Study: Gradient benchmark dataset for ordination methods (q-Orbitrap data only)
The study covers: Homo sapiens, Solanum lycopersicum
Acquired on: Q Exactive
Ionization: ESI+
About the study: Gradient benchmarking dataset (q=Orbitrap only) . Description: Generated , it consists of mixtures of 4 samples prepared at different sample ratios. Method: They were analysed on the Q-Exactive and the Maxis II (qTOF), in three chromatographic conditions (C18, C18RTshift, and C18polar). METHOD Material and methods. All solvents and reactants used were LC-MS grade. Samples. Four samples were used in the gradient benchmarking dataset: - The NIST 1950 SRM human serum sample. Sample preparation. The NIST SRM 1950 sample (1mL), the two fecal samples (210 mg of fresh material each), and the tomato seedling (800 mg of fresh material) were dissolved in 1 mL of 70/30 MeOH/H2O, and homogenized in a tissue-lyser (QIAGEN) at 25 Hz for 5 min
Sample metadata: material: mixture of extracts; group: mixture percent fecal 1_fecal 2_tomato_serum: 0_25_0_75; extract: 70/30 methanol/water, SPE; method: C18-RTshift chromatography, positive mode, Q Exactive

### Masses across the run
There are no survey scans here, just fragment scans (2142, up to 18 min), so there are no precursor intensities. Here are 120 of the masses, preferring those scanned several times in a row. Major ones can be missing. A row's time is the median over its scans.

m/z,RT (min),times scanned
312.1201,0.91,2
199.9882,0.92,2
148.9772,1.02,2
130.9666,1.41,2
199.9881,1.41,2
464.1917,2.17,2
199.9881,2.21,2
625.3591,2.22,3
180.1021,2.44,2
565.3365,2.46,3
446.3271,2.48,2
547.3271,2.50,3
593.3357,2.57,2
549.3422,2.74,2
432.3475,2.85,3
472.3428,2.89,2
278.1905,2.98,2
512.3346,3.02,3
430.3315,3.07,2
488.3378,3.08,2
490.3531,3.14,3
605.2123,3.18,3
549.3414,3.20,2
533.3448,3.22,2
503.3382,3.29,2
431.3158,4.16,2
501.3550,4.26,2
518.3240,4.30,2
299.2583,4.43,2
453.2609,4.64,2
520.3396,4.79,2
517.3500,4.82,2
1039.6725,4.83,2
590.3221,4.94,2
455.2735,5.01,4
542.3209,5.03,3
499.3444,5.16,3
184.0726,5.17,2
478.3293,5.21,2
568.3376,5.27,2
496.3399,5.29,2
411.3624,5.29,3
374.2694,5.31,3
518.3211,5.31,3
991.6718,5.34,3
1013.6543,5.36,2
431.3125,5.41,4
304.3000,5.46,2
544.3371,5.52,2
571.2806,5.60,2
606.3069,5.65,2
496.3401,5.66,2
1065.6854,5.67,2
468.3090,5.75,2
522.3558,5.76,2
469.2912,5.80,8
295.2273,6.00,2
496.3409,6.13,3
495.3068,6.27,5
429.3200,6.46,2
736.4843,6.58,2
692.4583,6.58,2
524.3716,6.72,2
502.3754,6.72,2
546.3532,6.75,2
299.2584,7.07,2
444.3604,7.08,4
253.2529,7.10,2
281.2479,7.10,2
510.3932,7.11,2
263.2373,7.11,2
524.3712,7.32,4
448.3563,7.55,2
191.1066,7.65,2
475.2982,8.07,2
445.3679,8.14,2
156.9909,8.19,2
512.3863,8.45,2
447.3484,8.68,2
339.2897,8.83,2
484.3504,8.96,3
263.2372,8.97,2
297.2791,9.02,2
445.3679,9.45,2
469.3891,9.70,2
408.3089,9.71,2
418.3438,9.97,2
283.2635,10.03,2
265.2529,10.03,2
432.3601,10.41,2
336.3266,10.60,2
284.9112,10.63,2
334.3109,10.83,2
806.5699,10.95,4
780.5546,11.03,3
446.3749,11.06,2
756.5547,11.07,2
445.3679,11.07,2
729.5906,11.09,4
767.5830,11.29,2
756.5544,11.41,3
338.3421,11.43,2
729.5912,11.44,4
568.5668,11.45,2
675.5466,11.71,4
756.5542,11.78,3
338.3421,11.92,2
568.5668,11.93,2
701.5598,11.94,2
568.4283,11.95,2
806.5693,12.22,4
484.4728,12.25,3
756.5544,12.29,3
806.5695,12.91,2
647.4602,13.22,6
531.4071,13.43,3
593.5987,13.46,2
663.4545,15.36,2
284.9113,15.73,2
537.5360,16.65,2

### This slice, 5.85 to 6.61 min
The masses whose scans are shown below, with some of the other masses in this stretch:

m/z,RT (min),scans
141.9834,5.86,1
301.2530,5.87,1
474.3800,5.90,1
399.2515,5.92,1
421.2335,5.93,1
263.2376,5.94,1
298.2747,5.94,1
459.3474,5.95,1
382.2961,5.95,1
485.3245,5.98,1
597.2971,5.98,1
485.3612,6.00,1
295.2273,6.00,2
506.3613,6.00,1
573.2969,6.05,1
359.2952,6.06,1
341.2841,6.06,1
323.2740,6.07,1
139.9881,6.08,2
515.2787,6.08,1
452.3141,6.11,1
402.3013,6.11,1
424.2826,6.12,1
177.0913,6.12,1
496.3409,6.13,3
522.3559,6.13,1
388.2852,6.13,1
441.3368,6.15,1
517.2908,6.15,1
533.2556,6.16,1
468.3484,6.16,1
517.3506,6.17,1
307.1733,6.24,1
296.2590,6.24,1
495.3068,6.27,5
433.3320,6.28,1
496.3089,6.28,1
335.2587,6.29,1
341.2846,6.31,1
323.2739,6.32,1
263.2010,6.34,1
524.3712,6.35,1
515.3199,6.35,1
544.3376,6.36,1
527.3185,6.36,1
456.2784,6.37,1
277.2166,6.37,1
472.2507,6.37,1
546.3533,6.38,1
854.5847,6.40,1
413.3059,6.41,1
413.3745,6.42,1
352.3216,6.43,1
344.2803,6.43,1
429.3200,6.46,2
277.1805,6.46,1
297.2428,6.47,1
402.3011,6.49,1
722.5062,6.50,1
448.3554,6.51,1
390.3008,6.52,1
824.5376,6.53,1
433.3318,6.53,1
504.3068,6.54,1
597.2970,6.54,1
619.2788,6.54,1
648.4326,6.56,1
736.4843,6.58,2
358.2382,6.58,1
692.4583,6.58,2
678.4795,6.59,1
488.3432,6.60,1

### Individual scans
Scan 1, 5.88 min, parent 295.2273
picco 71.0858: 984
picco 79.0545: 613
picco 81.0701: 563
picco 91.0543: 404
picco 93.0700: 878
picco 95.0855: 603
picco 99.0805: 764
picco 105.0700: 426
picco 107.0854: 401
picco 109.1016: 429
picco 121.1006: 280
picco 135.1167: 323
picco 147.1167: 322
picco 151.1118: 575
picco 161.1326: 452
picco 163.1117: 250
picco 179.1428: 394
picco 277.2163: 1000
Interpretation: Ion C18H31O3+, likely [M+H]+ of C18H30O3; structure open. Class: Fatty Acyls.
Fragment ions: 71.0858 = C5H11+; 79.0545 = C6H7+; 81.0701 = C6H9+; 91.0543 = C7H7+; 93.0700 = C7H9+; 95.0855 = C7H11+; 99.0805 = C6H11O+; 105.0700 = C8H9+; 107.0854 = C8H11+; 109.1016 = C8H13+; 121.1006 = C9H13+; 135.1167 = C10H15+; 147.1167 = C11H15+; 151.1118 = C10H15O+; 161.1326 = C12H17+; 163.1117 = C11H15O+; 179.1428 = C12H19O+; 277.2163 = C18H29O2+

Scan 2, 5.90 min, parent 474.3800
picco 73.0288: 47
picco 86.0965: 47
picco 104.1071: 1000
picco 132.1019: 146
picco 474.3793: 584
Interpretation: Best ion formula, uncertain: C26H52NO6+.
Fragment ions: 73.0288 = C3H5O2+; 86.0965 = C5H12N+; 104.1071 = C5H14NO+; 132.1019 = C6H14NO2+; 474.3793 = C26H52NO6+ (precursor)

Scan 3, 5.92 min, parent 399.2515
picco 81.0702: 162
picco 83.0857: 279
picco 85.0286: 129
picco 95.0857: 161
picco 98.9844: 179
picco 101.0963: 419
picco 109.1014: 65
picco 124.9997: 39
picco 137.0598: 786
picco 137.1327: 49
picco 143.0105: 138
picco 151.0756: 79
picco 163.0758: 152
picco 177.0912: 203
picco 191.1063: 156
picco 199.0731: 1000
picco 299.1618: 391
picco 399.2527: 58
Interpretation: [M+H]+ of C18H39O7P; best candidate, uncertain: Tri(butoxyethyl)phosphate, CCCCOCCOP(=O)(OCCOCCCC)OCCOCCCC. Class: Organic phosphoric acids and derivatives.
Fragment ions: 81.0702 = C6H9+; 83.0857 = C6H11+; 85.0286 = C4H5O2+; 95.0857 = C7H11+; 98.9844 = H4O4P+; 101.0963 = C6H13O+; 109.1014 = C8H13+; 137.0598 = C8H9O2+; 137.1327 = C10H17+; 143.0105 = C2H8O5P+; 151.0756 = C9H11O2+; 163.0758 = C10H11O2+; 177.0912 = C11H13O2+; 191.1063 = C12H15O2+; 199.0731 = C6H16O5P+; 299.1618 = C12H28O6P+; 399.2527 = C18H40O7P+ (precursor)
Structure candidates for C18H39O7P [M+H]+, most likely first: Tri(butoxyethyl)phosphate, CCCCOCCOP(=O)(OCCOCCCC)OCCOCCCC (65%); something else (35%)

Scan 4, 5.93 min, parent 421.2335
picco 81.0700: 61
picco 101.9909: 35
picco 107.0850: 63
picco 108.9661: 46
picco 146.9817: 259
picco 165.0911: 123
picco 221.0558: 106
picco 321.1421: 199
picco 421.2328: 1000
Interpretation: Elutes with scan 3, and the two masses fit one molecule, C18H39O7P, as [M+H]+ there and [M+Na]+ here. [M+Na]+ of C18H39O7P; best candidate, uncertain: Tri(butoxyethyl)phosphate, CCCCOCCOP(=O)(OCCOCCCC)OCCOCCCC. Class: Organic phosphoric acids and derivatives.
Fragment ions: 81.0700 = C6H9+; 107.0850 = C8H11+; 146.9817 = C2H5NaO4P+; 165.0911 = C10H13O2+; 221.0558 = C6H15NaO5P+; 421.2328 = C18H39NaO7P+ (precursor)
Structure candidates for C18H39O7P [M+Na]+, most likely first: Tri(butoxyethyl)phosphate, CCCCOCCOP(=O)(OCCOCCCC)OCCOCCCC (69%); something else (31%)

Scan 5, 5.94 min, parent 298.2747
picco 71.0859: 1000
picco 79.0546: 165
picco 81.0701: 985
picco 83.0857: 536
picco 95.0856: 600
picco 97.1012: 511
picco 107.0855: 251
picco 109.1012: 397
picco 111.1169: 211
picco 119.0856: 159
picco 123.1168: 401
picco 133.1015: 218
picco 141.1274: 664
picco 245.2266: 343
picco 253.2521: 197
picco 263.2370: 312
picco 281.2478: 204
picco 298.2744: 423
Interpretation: The ion is C18H36NO2+. Class: Fatty Acyls.
Fragment ions: 71.0859 = C5H11+; 79.0546 = C6H7+; 81.0701 = C6H9+; 83.0857 = C6H11+; 95.0856 = C7H11+; 97.1012 = C7H13+; 107.0855 = C8H11+; 109.1012 = C8H13+; 111.1169 = C8H15+; 119.0856 = C9H11+; 123.1168 = C9H15+; 133.1015 = C10H13+; 141.1274 = C9H17O+; 245.2266 = C18H29+; 253.2521 = C17H33O+; 263.2370 = C18H31O+; 281.2478 = C18H33O2+; 298.2744 = C18H36NO2+ (precursor)

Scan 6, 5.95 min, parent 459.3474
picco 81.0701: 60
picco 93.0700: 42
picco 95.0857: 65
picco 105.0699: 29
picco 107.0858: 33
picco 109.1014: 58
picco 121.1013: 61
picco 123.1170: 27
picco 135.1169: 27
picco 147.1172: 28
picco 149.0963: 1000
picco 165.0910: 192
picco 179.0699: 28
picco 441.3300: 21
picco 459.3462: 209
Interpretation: The ion is C29H47O4+. This ion alone may not settle the call.
Fragment ions: 81.0701 = C6H9+; 93.0700 = C7H9+; 95.0857 = C7H11+; 109.1014 = C8H13+; 121.1013 = C9H13+; 149.0963 = C10H13O+; 165.0910 = C10H13O2+; 459.3462 = C29H47O4+ (precursor)

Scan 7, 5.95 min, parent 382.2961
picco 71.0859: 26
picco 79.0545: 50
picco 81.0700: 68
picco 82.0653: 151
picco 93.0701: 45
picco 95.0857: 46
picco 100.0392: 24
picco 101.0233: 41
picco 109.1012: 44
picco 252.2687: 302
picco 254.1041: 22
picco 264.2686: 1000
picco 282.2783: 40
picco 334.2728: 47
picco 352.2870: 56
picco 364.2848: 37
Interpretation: A weak lead: Cer 22:2;O4, C22H41NO5, [M+H-H2O]+.
Fragment ions: 79.0545 = C6H7+; 81.0700 = C6H9+; 82.0653 = C5H8N+; 93.0701 = C7H9+; 95.0857 = C7H11+; 101.0233 = C4H5O3+; 109.1012 = C8H13+; 252.2687 = C17H34N+; 264.2686 = C18H34N+

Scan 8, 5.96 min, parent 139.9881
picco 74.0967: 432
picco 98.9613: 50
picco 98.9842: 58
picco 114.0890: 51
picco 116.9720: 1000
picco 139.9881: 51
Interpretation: Likely inorganic or metal-containing ion.

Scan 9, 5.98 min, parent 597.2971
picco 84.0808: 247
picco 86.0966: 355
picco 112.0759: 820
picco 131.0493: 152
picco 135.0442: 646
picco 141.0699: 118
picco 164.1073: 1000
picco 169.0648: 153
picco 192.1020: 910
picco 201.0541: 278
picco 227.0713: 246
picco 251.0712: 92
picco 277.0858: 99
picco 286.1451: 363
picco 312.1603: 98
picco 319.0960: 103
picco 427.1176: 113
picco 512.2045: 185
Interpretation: Ion C36H41N2O6+, likely [M+H]+ of C36H40N2O6; structure open. Class: Benzodioxoles.
Fragment ions: 84.0808 = C5H10N+; 86.0966 = C5H12N+; 112.0759 = C6H10NO+; 131.0493 = C9H7O+; 135.0442 = C8H7O2+; 141.0699 = C11H9+; 164.1073 = C10H14NO+; 169.0648 = C12H9O+; 192.1020 = C11H14NO2+; 201.0541 = C12H9O3+; 227.0713 = C14H11O3+; 251.0712 = C16H11O3+; 277.0858 = C18H13O3+; 312.1603 = C19H22NO3+; 319.0960 = C20H15O4+; 427.1176 = C26H19O6+

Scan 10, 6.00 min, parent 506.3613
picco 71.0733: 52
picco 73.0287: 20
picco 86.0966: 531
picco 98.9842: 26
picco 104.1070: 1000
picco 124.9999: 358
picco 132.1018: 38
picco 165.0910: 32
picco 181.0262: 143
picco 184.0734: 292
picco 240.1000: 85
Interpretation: LPC O-18:2, C26H52NO6P, [M+H]+ (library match). (ether lysophosphatidylcholine).
Fragment ions: 86.0966 = C5H12N+; 98.9842 = H4O4P+; 104.1070 = C5H14NO+; 124.9999 = C2H6O4P+; 181.0262 = C5H10O5P+; 184.0734 = C5H15NO4P+; 240.1000 = C8H19NO5P+

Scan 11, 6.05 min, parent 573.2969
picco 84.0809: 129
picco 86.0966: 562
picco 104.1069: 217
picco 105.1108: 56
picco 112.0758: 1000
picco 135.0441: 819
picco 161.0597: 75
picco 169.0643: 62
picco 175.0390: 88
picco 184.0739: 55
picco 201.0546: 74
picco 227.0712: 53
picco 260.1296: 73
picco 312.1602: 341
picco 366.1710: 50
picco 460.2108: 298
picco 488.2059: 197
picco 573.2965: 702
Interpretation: Ion C34H41N2O6+, likely [M+H]+ of C34H40N2O6; structure open. Class: Benzodioxoles.
Fragment ions: 84.0809 = C5H10N+; 86.0966 = C5H12N+; 104.1069 = C5H14NO+; 112.0758 = C6H10NO+; 135.0441 = C8H7O2+; 161.0597 = C10H9O2+; 169.0643 = C12H9O+; 175.0390 = C10H7O3+; 201.0546 = C12H9O3+; 227.0712 = C14H11O3+; 312.1602 = C19H22NO3+; 366.1710 = C22H24NO4+; 460.2108 = C28H30NO5+; 488.2059 = C29H30NO6+; 573.2965 = C34H41N2O6+ (precursor)

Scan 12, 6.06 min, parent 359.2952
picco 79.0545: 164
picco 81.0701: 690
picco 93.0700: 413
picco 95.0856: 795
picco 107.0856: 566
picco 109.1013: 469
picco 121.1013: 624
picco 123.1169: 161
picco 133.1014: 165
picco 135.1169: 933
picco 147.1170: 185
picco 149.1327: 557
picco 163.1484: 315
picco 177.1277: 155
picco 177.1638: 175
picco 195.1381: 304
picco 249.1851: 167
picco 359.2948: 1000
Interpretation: Putatively Lithocholic acid (C24H40O3, [M+H-H2O]+): OC(=O)CCC(C)C1CCC2C3CCC4CC(O)CCC4(C)C3CCC12C. Compound class: Steroids and steroid derivatives.
Fragment ions: 79.0545 = C6H7+; 81.0701 = C6H9+; 93.0700 = C7H9+; 95.0856 = C7H11+; 107.0856 = C8H11+; 109.1013 = C8H13+; 121.1013 = C9H13+; 123.1169 = C9H15+; 133.1014 = C10H13+; 135.1169 = C10H15+; 147.1170 = C11H15+; 149.1327 = C11H17+; 163.1484 = C12H19+; 177.1277 = C12H17O+; 177.1638 = C13H21+; 195.1381 = C12H19O2+; 249.1851 = C16H25O2+; 359.2948 = C24H39O2+ (precursor)

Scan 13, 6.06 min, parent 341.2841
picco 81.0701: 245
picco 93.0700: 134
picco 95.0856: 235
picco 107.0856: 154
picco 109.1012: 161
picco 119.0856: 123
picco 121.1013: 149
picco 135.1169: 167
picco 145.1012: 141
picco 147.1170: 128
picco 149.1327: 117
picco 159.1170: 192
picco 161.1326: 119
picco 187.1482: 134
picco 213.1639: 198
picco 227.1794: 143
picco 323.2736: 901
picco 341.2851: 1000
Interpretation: Elutes with scan 12, and together they fit one molecule, C24H40O3, as [M+H-H2O]+ there and [M+H-2H2O]+ here. The ion is then C24H37O+.
Fragment ions: 81.0701 = C6H9+; 93.0700 = C7H9+; 95.0856 = C7H11+; 107.0856 = C8H11+; 109.1012 = C8H13+; 119.0856 = C9H11+; 121.1013 = C9H13+; 135.1169 = C10H15+; 145.1012 = C11H13+; 147.1170 = C11H15+; 149.1327 = C11H17+; 159.1170 = C12H15+; 161.1326 = C12H17+; 187.1482 = C14H19+; 213.1639 = C16H21+; 227.1794 = C17H23+; 323.2736 = C24H35+; 341.2851 = C24H37O+ (precursor)
Structure candidates, most likely first: CC(CCC=O)C1CCC2C3CCC4CC(O)CCC4(C)C3=CCC12C as [M+H-H2O]+ (4%); CC(=O)CCCC1CCC2C3CC=C4CC(O)CCC4(C)C3CCC12C as [M+H-H2O]+ (3%); Lithocholic acid, CC(CCC(=O)O)C1CCC2C3CCC4CC(O)CCC4(C)C3CCC12C as [M+H-2H2O]+ (3%); something else (90%)

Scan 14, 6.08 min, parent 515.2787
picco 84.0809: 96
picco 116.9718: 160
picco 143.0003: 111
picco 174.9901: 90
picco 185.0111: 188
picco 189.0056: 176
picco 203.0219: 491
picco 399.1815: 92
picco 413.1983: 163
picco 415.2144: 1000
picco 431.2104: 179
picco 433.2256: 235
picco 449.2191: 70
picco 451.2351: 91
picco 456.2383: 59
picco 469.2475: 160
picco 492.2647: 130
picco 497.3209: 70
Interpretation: Best ion formula, uncertain: C31H40NaO5+. This ion alone may not settle the call. Much of the strong signal is not assigned to this ion.

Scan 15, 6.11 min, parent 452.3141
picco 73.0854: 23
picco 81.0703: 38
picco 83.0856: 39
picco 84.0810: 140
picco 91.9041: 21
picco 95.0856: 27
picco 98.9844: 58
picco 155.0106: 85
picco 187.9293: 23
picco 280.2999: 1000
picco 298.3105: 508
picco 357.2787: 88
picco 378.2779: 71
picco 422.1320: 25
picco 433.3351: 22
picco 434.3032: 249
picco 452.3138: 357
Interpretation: [M+H]+ of LPE O-17:1, C22H46NO6P.
Fragment ions: 84.0810 = C5H10N+; 98.9844 = H4O4P+; 155.0106 = C3H8O5P+; 280.2999 = C19H38N+; 298.3105 = C19H40NO+; 378.2779 = C19H41NO4P+; 434.3032 = C22H45NO5P+; 452.3138 = C22H47NO6P+ (precursor)

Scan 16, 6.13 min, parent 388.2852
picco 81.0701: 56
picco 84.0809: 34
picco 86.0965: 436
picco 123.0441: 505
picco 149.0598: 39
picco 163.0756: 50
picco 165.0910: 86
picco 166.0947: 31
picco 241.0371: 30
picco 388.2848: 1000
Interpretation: Ion C24H38NO3+, likely [M+H]+ of C24H37NO3; structure open.
Fragment ions: 81.0701 = C6H9+; 84.0809 = C5H10N+; 86.0965 = C5H12N+; 123.0441 = C7H7O2+; 149.0598 = C9H9O2+; 163.0756 = C10H11O2+; 165.0910 = C10H13O2+; 388.2848 = C24H38NO3+ (precursor)
Structure candidates for C24H37NO3 [M+H]+, most likely first: O=C(C=CCCCCCCCCCCc1ccc(O)c(O)c1)N1CCCCC1 (in silico) (14%); something else (86%)

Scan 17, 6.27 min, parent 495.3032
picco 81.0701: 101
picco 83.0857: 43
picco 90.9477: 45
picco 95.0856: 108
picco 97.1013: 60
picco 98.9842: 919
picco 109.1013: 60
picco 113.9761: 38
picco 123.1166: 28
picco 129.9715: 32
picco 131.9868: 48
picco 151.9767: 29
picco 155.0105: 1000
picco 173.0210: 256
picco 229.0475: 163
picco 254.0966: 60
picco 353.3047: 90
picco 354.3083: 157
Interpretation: Low-mass fragments fit 109.1013 C8H13+, 97.1013 C7H13+, 95.0856 C7H11+, 81.0701 C6H9+. No confident formula. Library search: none.

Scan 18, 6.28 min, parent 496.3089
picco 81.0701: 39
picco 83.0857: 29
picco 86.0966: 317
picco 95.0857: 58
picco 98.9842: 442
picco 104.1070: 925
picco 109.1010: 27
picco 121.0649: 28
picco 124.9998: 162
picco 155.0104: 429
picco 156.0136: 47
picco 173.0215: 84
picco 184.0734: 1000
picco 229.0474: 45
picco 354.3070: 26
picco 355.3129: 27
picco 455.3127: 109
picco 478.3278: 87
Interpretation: Low-mass fragments fit 104.1070 C5H14NO+, 95.0857 C7H11+, 86.0966 C5H12N+. No confident formula. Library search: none.

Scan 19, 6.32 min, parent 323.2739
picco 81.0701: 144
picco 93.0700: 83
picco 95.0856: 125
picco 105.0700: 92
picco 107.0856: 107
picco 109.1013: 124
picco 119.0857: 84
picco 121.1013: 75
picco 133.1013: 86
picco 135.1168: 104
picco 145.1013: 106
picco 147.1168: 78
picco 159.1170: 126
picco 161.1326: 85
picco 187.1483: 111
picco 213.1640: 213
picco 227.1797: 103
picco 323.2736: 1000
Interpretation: Best ion formula, uncertain: C24H35+.
Fragment ions: 81.0701 = C6H9+; 93.0700 = C7H9+; 95.0856 = C7H11+; 105.0700 = C8H9+; 107.0856 = C8H11+; 109.1013 = C8H13+; 119.0857 = C9H11+; 121.1013 = C9H13+; 133.1013 = C10H13+; 135.1168 = C10H15+; 145.1013 = C11H13+; 147.1168 = C11H15+; 159.1170 = C12H15+; 161.1326 = C12H17+; 187.1483 = C14H19+; 213.1640 = C16H21+; 227.1797 = C17H23+; 323.2736 = C24H35+ (precursor)
Structure candidates for C24H38O2 [M+H-2H2O]+, most likely first: Bufanolide, CC12CCCCC1CCC1C2CCC2(C)C(C3CCC(=O)OC3)CCC12 (8%); C=CCC(C)(O)C1CCC2C3CC=C4CC(O)CCC4(C)C3CCC21C (4%); C=CCC(C)C1CCC2C3C(O)C=C4CC(O)CCC4(C)C3CCC12C (in silico) (3%); something else (85%)

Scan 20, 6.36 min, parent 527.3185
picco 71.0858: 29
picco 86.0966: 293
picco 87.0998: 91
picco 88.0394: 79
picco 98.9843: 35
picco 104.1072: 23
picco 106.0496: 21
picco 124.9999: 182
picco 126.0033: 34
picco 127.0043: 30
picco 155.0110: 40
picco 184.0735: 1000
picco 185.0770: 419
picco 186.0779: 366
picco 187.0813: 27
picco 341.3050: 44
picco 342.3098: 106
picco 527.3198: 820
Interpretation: Low-mass fragments fit 88.0394 C3H6NO2+, 86.0966 C5H12N+. No confident formula. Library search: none.

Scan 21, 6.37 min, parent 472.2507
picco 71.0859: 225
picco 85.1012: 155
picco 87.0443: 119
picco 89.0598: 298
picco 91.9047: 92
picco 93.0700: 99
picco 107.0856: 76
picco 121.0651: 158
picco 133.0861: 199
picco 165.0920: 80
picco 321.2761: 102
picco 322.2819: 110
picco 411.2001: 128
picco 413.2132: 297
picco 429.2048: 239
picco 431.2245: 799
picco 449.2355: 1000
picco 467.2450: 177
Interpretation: Low-mass fragments fit 133.0861 C6H13O3+, 121.0651 C8H9O+, 107.0856 C8H11+, 93.0700 C7H9+, 89.0598 C4H9O2+, 87.0443 C4H7O2+, 85.1012 C6H13+, 71.0859 C5H11+. No confident formula. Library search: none.

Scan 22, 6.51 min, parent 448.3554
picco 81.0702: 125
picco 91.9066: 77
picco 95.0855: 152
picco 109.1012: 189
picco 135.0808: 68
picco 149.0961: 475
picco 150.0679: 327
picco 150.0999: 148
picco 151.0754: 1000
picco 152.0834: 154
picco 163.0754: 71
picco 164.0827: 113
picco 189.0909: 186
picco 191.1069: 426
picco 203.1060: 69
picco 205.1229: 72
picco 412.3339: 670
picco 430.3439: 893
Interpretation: Neutral losses: H2O to 430.3439, 2 H2O to 412.3339. Tentative formulas, best first: C24H51NO4P+, score 0.51; C26H46N3O3+, score 0.18. Top candidate: [M+H]+ of C24H50NO4P. Assuming C24H51NO4P+: peaks explained: 430.3439 C24H49NO3P+, 149.0961 C10H13O+, 135.0808 C9H11O+, 109.1012 C8H13+, 95.0855 C7H11+, 81.0702 C6H9+. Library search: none.

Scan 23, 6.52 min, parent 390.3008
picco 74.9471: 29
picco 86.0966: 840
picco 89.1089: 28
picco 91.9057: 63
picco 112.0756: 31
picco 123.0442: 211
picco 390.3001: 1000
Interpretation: The ion is C24H40NO3+.
Fragment ions: 86.0966 = C5H12N+; 123.0442 = C7H7O2+; 390.3001 = C24H40NO3+ (precursor)

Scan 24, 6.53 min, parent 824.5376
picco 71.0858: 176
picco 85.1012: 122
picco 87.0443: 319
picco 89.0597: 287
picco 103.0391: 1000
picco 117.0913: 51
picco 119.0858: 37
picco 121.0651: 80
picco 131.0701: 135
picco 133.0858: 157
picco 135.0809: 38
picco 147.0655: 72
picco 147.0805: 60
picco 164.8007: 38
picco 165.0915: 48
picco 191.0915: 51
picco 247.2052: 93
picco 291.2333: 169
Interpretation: [M+NH4]+ of C41H74O15; a weak lead is CCCCCCCCCc1ccc(OCCOCCOCCOCCOCCOCCOCCOCCOCCOCCOCCOCCOCC(=O)O)cc1 or something close to it. Class: Phenol ethers.
Fragment ions: 71.0858 = C5H11+; 85.1012 = C6H13+; 87.0443 = C4H7O2+; 89.0597 = C4H9O2+; 103.0391 = C4H7O3+; 117.0913 = C6H13O2+; 121.0651 = C8H9O+; 131.0701 = C6H11O3+; 133.0858 = C6H13O3+; 147.0655 = C6H11O4+; 147.0805 = C10H11O+; 165.0915 = C10H13O2+; 191.0915 = C8H15O5+; 247.2052 = C17H27O+
Structure candidates for C41H74O15 [M+NH4]+, most likely first: CCCCCCCCCc1ccc(OCCOCCOCCOCCOCCOCCOCCOCCOCCOCCOCCOCCOCC(=O)O)cc1 (37%); CCC(C)CCC(CC)c1ccc(OCCOCCOCCOCCOCCOCCOCCOCCOCCOCCOCCOCCOCC(=O)O)cc1 (6%); CCCCCCCCc1ccc(OCCOCCOCCOCCOCCOCCOCCOCCOCCOCCOCCOCCOCC(=O)OC)cc1 (3%); something else (54%)

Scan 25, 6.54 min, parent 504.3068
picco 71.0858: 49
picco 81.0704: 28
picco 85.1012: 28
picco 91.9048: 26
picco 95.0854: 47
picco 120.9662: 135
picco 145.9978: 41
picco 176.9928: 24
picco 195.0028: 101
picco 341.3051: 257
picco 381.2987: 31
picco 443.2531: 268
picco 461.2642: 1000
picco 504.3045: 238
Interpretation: Lipid LPE 18:0 (C23H48NO7P, [M+Na]+), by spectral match. Class: lysophosphatidylethanolamine.
Fragment ions: 145.9978 = C2H6NNaO3P+; 176.9928 = C3H7NaO5P+; 195.0028 = C3H9NaO6P+; 341.3051 = C21H41O3+; 381.2987 = C21H42NaO4+; 443.2531 = C21H41NaO6P+; 461.2642 = C21H43NaO7P+; 504.3045 = C23H48NNaO7P+ (precursor)

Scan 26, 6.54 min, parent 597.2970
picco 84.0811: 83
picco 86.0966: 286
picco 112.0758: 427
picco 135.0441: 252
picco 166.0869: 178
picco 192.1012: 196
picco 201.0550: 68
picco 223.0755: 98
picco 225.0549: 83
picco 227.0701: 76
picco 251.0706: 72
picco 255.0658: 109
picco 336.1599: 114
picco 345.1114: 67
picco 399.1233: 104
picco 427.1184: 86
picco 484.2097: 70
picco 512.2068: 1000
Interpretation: [M+H]+ of C36H40N2O6; a weak lead is O=C(C1C(C=CC=Cc2ccc3c(c2)OCO3)C(C=Cc2ccc3c(c2)OCO3)C1C(=O)N1CCCCC1)N1CCCCC1 or something close to it. Class: Benzodioxoles.
Fragment ions: 84.0811 = C5H10N+; 86.0966 = C5H12N+; 112.0758 = C6H10NO+; 135.0441 = C8H7O2+; 166.0869 = C9H12NO2+; 192.1012 = C11H14NO2+; 201.0550 = C12H9O3+; 223.0755 = C15H11O2+; 225.0549 = C14H9O3+; 227.0701 = C14H11O3+; 251.0706 = C16H11O3+; 255.0658 = C15H11O4+; 336.1599 = C21H22NO3+; 345.1114 = C22H17O4+; 399.1233 = C25H19O5+; 427.1184 = C26H19O6+; 512.2068 = C31H30NO6+
Structure candidates for C36H40N2O6 [M+H]+, most likely first: O=C(C1C(C=CC=Cc2ccc3c(c2)OCO3)C(C=Cc2ccc3c(c2)OCO3)C1C(=O)N1CCCCC1)N1CCCCC1 (11%); O=C(C1C=CC(C=Cc2ccc3c(c2)OCO3)C(C=Cc2ccc3c(c2)OCO3)C1C(=O)N1CCCCC1)N1CCCCC1 (5%); something else (84%)

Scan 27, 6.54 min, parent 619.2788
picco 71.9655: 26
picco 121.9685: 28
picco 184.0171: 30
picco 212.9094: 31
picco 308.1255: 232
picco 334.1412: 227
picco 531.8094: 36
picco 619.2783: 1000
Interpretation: Comes out with scan 26, and together they fit one molecule, C36H40N2O6, as [M+H]+ there and [M+Na]+ here. [M+Na]+ of C36H40N2O6; a weak lead is O=C(C1C(C=CC=Cc2ccc3c(c2)OCO3)C(C=Cc2ccc3c(c2)OCO3)C1C(=O)N1CCCCC1)N1CCCCC1 or something close to it. Class: Benzodioxoles. This ion alone may not settle the call.
Fragment ions: 308.1255 = C17H19NNaO3+; 334.1412 = C19H21NNaO3+; 619.2783 = C36H40N2NaO6+ (precursor)

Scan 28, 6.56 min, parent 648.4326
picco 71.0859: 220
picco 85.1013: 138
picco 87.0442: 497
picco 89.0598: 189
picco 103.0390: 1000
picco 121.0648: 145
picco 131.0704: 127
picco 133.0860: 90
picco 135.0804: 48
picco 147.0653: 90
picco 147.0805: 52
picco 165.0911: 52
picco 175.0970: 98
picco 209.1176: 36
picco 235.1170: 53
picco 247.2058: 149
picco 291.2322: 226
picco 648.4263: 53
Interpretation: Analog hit: Nonoxynol-9 | CCCCCCCCCc1ccc(OCCOCCOCCOCCOCCOCCOCCOCCOCCO)cc1 | [M+NH4]+ | delta +13.9793 | +O -H2. So [M+NH4]+ of C33H58O11. Probably CH2 oxidized to a carbonyl; the site is not known. The scaffold is a hypothesis.
Fragment ions: 71.0859 = C5H11+; 85.1013 = C6H13+; 87.0442 = C4H7O2+; 89.0598 = C4H9O2+; 103.0390 = C4H7O3+; 121.0648 = C8H9O+; 131.0704 = C6H11O3+; 133.0860 = C6H13O3+; 135.0804 = C9H11O+; 147.0653 = C6H11O4+; 147.0805 = C10H11O+; 165.0911 = C10H13O2+; 175.0970 = C8H15O4+; 209.1176 = C12H17O3+; 235.1170 = C10H19O6+; 247.2058 = C17H27O+; 291.2322 = C19H31O2+; 648.4263 = C33H62NO11+ (precursor)

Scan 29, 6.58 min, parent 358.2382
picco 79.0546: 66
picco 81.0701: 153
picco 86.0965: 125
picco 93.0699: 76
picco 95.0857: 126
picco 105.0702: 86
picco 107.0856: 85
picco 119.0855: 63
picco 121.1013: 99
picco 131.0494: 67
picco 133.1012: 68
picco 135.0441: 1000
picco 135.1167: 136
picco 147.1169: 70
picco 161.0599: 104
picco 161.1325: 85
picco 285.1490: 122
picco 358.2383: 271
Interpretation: The ion is C22H32NO3+. Class: Benzodioxoles.
Fragment ions: 79.0546 = C6H7+; 81.0701 = C6H9+; 86.0965 = C5H12N+; 93.0699 = C7H9+; 95.0857 = C7H11+; 105.0702 = C8H9+; 107.0856 = C8H11+; 119.0855 = C9H11+; 121.1013 = C9H13+; 131.0494 = C9H7O+; 133.1012 = C10H13+; 135.0441 = C8H7O2+; 135.1167 = C10H15+; 147.1169 = C11H15+; 161.0599 = C10H9O2+; 161.1325 = C12H17+; 285.1490 = C18H21O3+; 358.2383 = C22H32NO3+ (precursor)

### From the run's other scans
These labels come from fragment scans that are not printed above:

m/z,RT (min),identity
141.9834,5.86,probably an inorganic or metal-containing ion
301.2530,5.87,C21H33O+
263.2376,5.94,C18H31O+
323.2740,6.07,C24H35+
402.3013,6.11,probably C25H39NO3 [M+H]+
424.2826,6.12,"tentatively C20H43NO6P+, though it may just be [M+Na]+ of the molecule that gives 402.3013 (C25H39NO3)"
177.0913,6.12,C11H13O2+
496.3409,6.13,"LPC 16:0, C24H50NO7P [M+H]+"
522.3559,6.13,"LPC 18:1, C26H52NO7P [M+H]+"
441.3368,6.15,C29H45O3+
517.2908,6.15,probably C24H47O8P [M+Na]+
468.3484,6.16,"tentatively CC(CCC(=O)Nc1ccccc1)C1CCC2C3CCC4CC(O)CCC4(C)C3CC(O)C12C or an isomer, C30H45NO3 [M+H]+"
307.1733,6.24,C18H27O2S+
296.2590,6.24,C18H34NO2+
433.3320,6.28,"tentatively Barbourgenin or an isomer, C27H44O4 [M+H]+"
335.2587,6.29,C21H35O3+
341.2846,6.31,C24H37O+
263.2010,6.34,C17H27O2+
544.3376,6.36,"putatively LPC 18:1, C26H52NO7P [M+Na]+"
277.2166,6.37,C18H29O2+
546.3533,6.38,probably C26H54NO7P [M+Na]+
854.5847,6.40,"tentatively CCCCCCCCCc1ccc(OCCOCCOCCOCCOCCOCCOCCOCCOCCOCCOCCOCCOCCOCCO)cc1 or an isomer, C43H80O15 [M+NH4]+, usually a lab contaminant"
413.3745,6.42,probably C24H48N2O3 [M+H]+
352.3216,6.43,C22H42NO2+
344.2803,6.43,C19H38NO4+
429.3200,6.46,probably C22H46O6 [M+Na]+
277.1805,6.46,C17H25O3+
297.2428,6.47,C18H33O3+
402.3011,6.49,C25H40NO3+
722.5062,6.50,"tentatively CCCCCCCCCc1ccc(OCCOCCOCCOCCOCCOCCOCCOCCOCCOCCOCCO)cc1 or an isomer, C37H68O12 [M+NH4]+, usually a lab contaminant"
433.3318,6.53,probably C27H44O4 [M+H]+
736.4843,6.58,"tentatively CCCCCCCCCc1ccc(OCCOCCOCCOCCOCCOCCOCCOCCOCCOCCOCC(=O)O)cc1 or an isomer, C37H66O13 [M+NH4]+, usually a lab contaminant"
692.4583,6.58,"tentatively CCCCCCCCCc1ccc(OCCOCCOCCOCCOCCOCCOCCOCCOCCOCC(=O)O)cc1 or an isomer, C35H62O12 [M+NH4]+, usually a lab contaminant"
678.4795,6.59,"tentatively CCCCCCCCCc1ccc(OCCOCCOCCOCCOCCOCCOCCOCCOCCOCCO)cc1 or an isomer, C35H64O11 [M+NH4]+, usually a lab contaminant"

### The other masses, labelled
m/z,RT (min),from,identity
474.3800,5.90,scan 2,tentatively C26H52NO6+
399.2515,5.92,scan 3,"tentatively Tri(butoxyethyl)phosphate, C18H39O7P [M+H]+, usually a lab contaminant"
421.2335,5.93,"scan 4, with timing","probably [M+Na]+ of the molecule that gives 399.2515 (tentatively Tri(butoxyethyl)phosphate), usually a lab contaminant"
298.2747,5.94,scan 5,C18H36NO2+
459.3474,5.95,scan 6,probably C29H47O4+
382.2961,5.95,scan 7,"tentatively Cer 22:2;O4, C22H41NO5 [M+H-H2O]+"
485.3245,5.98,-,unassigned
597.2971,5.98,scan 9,probably C36H40N2O6 [M+H]+
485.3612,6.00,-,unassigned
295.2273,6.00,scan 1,probably C18H30O3 [M+H]+
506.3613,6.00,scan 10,"putatively LPC O-18:2, C26H52NO6P [M+H]+"
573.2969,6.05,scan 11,probably C34H40N2O6 [M+H]+
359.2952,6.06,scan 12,"putatively Lithocholic acid, C24H40O3 [M+H-H2O]+"
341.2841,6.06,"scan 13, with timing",probably [M+H-2H2O]+ of the molecule that gives 359.2952 (putatively Lithocholic acid)
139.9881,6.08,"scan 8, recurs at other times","probably an inorganic or metal-containing ion (perhaps background, or a peak's tail)"
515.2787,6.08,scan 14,tentatively C31H40NaO5+ (the spectrum may be mixed)
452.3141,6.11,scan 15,"LPE O-17:1, C22H46NO6P [M+H]+"
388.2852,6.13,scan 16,probably C24H37NO3 [M+H]+
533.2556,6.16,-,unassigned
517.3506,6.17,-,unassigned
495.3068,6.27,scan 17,unassigned
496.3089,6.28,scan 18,unassigned
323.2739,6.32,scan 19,tentatively C24H35+
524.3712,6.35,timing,probably [M+H]+ of the molecule that gives 546.3533 (C26H54NO7P)
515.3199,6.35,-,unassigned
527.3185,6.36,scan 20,unassigned
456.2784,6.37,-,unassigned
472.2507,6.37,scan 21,unassigned
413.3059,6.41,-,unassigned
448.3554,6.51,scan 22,unassigned
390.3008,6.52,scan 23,C24H40NO3+
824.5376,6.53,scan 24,"tentatively CCCCCCCCCc1ccc(OCCOCCOCCOCCOCCOCCOCCOCCOCCOCCOCCOCCOCC(=O)O)cc1 or an isomer, C41H74O15 [M+NH4]+, usually a lab contaminant"
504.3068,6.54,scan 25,"putatively LPE 18:0, C23H48NO7P [M+Na]+"
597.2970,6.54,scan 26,"tentatively O=C(C1C(C=CC=Cc2ccc3c(c2)OCO3)C(C=Cc2ccc3c(c2)OCO3)C1C(=O)N1CCCCC1)N1CCCCC1 or an isomer, C36H40N2O6 [M+H]+"
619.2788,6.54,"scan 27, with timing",probably [M+Na]+ of the molecule that gives 597.2970 (C36H40N2O6)
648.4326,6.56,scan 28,"probably C33H58O11 [M+NH4]+, in a PEG-type series, so probably a contaminant"
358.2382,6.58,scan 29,C22H32NO3+
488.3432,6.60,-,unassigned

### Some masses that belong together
- At 5.92 min, 2 masses probably come from one molecule, tentatively Tri(butoxyethyl)phosphate (C18H39O7P), usually a lab contaminant: 399.2515 [M+H]+ and 421.2335 [M+Na]+.
- At 6.06 min, 2 masses probably come from one molecule, putatively Lithocholic acid (C24H40O3): 359.2952 [M+H-H2O]+ and 341.2841 [M+H-2H2O]+.
- At 6.38 min, 2 masses probably come from one molecule, C26H54NO7P: 546.3533 [M+Na]+ and 524.3712 [M+H]+.
- At 6.54 min, 2 masses probably come from one molecule, tentatively O=C(C1C(C=CC=Cc2ccc3c(c2)OCO3)C(C=Cc2ccc3c(c2)OCO3)C1C(=O)N1CCCCC1)N1CCCCC1 or an isomer (C36H40N2O6): 597.2970 [M+H]+ and 619.2788 [M+Na]+.